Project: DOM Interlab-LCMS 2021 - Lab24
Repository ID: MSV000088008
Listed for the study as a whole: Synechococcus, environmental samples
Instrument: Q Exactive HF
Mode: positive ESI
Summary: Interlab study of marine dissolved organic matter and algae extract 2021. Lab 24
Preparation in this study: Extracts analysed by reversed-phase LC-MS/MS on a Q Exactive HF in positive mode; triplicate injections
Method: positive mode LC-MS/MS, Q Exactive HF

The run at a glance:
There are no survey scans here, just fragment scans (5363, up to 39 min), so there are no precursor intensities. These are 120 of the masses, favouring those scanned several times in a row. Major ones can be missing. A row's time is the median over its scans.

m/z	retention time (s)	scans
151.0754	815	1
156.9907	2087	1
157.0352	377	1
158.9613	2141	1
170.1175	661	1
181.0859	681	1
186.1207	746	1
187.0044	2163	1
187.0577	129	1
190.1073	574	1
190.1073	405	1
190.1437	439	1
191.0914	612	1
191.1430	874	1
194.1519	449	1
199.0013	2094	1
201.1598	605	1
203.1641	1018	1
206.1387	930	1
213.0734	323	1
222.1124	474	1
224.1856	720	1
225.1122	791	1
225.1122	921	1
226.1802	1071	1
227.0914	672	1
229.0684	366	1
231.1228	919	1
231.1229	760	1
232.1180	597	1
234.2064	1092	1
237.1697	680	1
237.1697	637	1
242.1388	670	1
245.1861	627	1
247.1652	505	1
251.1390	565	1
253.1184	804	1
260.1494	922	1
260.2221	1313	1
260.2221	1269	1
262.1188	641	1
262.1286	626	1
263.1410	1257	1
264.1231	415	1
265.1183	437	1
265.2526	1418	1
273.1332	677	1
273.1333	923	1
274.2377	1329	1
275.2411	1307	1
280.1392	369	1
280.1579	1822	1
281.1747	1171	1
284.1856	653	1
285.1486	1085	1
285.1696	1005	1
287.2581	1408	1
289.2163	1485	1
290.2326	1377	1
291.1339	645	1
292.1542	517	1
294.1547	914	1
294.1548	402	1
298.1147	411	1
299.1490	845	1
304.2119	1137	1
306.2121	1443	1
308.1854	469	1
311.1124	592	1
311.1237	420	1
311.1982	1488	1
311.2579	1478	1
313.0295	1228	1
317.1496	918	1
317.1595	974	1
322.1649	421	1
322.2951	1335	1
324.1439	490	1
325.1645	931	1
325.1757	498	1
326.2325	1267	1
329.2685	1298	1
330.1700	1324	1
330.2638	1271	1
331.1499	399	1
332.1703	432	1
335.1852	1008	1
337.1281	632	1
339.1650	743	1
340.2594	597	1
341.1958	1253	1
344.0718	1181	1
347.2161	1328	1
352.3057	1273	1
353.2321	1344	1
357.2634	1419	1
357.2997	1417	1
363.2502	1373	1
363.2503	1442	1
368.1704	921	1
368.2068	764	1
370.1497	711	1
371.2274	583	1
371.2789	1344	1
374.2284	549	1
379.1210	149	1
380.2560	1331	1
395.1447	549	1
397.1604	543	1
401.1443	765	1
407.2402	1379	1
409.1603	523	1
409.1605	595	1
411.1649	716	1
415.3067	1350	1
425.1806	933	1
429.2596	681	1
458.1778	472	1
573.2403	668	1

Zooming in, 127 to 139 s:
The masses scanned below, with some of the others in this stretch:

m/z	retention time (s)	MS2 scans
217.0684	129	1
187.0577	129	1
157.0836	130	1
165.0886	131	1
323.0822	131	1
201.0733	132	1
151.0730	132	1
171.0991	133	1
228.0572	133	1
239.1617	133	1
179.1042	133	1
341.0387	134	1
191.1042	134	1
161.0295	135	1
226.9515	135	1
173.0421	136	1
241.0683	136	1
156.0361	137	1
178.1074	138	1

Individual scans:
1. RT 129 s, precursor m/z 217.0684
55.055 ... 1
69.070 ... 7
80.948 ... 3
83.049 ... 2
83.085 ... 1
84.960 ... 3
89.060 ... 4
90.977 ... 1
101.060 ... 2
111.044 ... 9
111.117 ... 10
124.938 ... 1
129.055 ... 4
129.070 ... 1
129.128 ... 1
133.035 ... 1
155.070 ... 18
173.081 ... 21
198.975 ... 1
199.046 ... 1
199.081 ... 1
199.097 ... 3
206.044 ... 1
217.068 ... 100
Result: Tentative composition C7H14NaO6+. The call may need more than this one scan.

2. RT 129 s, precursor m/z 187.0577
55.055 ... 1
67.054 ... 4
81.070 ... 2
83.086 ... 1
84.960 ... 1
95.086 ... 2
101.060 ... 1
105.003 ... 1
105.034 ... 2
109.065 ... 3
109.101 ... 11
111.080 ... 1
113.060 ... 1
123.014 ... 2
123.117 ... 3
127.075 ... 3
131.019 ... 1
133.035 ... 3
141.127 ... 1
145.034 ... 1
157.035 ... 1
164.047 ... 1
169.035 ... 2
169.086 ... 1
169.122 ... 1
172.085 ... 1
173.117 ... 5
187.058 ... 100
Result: Tentative composition C6H12NaO5+. The call may need more than this one scan.

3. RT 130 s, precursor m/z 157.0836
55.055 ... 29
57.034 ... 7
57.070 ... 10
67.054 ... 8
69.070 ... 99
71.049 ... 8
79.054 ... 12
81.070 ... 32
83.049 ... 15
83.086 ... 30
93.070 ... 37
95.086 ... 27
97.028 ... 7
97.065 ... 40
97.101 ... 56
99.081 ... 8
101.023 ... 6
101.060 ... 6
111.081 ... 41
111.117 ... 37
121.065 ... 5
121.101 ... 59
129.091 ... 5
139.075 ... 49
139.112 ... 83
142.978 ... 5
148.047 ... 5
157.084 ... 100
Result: Peaks explained: 97.065 C6H9O+, 81.070 C6H9+, 69.070 C5H9+. Ion C6H14NaO3+, likely [M+Na]+ of C6H14O3; structure open.

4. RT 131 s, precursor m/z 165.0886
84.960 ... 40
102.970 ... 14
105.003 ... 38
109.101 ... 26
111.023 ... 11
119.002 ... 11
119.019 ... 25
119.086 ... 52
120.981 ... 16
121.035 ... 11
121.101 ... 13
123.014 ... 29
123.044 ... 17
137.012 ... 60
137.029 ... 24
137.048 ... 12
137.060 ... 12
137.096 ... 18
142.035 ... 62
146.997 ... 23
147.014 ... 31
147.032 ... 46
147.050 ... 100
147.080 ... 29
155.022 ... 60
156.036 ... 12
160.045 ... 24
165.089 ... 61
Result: Small ions: 109.101 C8H13+.

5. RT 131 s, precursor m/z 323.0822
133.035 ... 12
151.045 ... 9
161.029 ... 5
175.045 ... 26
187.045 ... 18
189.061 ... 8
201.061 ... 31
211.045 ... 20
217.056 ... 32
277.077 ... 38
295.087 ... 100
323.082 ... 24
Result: Losses from the precursor: CO to 295.087, CH2O2 to 277.077.

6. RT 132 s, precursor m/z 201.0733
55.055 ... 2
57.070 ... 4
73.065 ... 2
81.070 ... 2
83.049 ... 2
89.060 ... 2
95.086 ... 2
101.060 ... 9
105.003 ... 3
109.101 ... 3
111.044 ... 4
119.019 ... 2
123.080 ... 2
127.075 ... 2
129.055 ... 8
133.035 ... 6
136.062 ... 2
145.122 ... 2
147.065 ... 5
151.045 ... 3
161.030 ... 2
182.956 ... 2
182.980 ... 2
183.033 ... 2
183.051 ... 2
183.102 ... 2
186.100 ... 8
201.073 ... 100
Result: Fragments: 129.055 C6H9O3+, 101.060 C5H9O2+. Tentative composition C7H14NaO5+. Estimated probability 0.88.

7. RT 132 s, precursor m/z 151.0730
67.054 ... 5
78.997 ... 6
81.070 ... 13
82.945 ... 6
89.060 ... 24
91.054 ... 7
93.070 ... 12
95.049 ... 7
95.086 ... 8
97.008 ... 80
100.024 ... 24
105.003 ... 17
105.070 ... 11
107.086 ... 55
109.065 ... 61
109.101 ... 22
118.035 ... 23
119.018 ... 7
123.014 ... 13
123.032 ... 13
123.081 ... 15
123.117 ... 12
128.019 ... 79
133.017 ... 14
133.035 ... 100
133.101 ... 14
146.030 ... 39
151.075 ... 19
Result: Small ions: 109.065 C7H9O+, 95.086 C7H11+, 95.049 C6H7O+, 89.060 C4H9O2+, 81.070 C6H9+. Often a marker: 89.060 (polyethylene glycol unit); isomers are possible.

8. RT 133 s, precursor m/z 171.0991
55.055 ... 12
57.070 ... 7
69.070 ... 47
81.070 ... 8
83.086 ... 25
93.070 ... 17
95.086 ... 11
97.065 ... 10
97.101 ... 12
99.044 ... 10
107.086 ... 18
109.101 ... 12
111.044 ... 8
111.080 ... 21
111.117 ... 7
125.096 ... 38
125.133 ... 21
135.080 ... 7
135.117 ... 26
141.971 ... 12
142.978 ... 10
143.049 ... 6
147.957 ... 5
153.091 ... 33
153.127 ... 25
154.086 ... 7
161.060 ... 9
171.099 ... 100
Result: Small ions: 111.044 C6H7O2+, 99.044 C5H7O2+, 97.065 C6H9O+, 57.070 C4H9+.

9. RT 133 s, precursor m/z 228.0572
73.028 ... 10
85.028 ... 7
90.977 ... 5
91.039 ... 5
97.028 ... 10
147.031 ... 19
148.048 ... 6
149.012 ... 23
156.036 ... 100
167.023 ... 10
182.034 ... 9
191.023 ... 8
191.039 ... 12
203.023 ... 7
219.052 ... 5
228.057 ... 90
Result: Small ions: 91.039 C3H7O3+.

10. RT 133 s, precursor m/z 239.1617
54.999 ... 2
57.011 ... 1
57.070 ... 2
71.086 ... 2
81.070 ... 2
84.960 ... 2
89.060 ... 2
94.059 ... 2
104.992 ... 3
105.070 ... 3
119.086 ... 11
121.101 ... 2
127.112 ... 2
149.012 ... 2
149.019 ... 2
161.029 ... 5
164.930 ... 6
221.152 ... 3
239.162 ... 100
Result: Ion C12H24NaO3+, likely [M+Na]+ of C12H24O3; structure open. Another ion of the same compound would help confirm this. Estimated probability 0.74.

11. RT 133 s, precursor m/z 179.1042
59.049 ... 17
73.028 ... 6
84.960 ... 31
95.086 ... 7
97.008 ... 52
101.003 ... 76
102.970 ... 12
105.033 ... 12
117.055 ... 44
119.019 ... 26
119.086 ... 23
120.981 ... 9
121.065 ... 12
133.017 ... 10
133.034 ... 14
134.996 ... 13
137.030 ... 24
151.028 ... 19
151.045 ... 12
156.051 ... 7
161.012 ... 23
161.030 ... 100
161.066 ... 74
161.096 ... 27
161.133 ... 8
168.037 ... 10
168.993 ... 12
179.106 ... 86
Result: Composition C9H16NaO2+; not identified further. Another ion of the same compound would help confirm this.

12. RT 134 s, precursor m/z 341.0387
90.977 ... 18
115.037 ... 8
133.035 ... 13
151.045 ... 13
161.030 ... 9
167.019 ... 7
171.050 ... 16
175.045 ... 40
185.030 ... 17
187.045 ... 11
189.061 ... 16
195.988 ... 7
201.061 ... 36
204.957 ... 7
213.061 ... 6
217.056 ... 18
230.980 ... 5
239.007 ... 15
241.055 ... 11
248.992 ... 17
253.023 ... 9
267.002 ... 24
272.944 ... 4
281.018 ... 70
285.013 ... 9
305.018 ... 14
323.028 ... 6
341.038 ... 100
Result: Losses from the precursor: 2 H2O to 305.018, C2H4O2 to 281.018.

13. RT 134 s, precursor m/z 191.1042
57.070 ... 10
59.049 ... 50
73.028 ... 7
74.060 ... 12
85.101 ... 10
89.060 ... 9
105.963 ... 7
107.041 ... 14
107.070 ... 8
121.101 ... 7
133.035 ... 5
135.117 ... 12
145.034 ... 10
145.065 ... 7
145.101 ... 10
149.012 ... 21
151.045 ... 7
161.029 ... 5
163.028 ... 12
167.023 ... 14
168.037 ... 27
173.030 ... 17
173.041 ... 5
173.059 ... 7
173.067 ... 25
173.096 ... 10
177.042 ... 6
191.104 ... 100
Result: Composition C10H16NaO2+; not identified further. This scan alone may not settle the call.

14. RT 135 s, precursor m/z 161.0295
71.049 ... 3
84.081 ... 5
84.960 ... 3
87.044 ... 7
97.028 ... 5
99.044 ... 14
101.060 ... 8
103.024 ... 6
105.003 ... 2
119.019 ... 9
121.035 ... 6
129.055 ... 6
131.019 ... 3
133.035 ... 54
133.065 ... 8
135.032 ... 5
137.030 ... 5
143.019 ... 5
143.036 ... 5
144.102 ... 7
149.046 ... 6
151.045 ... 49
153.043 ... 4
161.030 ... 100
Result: Losses from the precursor: CO to 133.035, C2H2O to 119.019.

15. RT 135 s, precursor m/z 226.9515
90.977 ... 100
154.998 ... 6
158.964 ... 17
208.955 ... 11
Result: Likely salt cluster ion. Estimated probability 0.97.

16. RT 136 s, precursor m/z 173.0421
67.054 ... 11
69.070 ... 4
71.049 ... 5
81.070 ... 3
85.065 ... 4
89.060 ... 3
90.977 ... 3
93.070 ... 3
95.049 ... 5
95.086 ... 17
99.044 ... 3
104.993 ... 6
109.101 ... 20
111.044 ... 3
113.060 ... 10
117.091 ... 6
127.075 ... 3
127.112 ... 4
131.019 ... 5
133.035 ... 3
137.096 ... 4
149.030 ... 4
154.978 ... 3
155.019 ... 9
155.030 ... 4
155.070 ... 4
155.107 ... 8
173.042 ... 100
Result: Small ions: 89.060 C4H9O2+, 71.049 C4H7O+. Often a marker: 89.060 (polyethylene glycol unit); isomers are possible.

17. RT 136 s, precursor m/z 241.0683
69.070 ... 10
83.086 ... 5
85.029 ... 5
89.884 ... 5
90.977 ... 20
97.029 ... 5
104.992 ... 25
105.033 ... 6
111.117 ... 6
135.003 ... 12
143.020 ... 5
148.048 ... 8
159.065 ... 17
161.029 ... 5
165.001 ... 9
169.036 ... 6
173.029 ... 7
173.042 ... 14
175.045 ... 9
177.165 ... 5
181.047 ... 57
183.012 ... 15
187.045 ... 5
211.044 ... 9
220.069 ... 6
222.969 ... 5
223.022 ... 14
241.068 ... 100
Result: Fragments: 181.047 C7H10NaO4+, 173.042 C5H10NaO5+, 159.065 C7H11O4+, 69.070 C5H9+. Tentative composition C9H14NaO6+.

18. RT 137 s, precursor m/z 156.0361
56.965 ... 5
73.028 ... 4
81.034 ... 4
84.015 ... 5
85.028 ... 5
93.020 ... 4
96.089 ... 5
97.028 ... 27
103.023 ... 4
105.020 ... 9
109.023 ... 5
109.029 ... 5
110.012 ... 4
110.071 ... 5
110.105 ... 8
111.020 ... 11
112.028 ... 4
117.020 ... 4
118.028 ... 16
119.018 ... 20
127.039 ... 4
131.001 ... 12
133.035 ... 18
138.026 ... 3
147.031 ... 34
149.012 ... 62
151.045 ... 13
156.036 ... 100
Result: Small ions: 81.034 C5H5O+.

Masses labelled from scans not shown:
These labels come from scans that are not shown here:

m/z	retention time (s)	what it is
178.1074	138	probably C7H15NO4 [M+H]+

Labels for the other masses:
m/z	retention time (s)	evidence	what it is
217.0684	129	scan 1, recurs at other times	tentatively C7H14NaO6+ (perhaps background, or a peak's tail)
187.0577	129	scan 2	tentatively C6H12NaO5+
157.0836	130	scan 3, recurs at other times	probably C6H14O3 [M+Na]+ (perhaps background, or a peak's tail)
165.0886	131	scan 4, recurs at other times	unknown (perhaps background, or a peak's tail)
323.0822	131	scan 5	unknown
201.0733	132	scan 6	tentatively C7H14NaO5+
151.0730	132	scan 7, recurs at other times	unknown (perhaps background, or a peak's tail)
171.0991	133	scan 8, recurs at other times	unknown (perhaps background, or a peak's tail)
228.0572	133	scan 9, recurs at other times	unknown (perhaps background, or a peak's tail)
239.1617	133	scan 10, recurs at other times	probably C12H24O3 [M+Na]+ (perhaps background, or a peak's tail)
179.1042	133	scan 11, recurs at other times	probably C9H16NaO2+ (perhaps background, or a peak's tail)
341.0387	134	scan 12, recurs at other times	unknown (perhaps background, or a peak's tail)
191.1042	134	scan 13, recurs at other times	probably C10H16NaO2+ (perhaps background, or a peak's tail)
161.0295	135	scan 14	unknown
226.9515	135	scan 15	probably a salt cluster ion
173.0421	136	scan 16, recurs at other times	unknown (perhaps background, or a peak's tail)
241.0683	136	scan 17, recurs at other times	tentatively C9H14NaO6+ (perhaps background, or a peak's tail)
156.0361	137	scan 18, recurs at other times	unknown (perhaps background, or a peak's tail)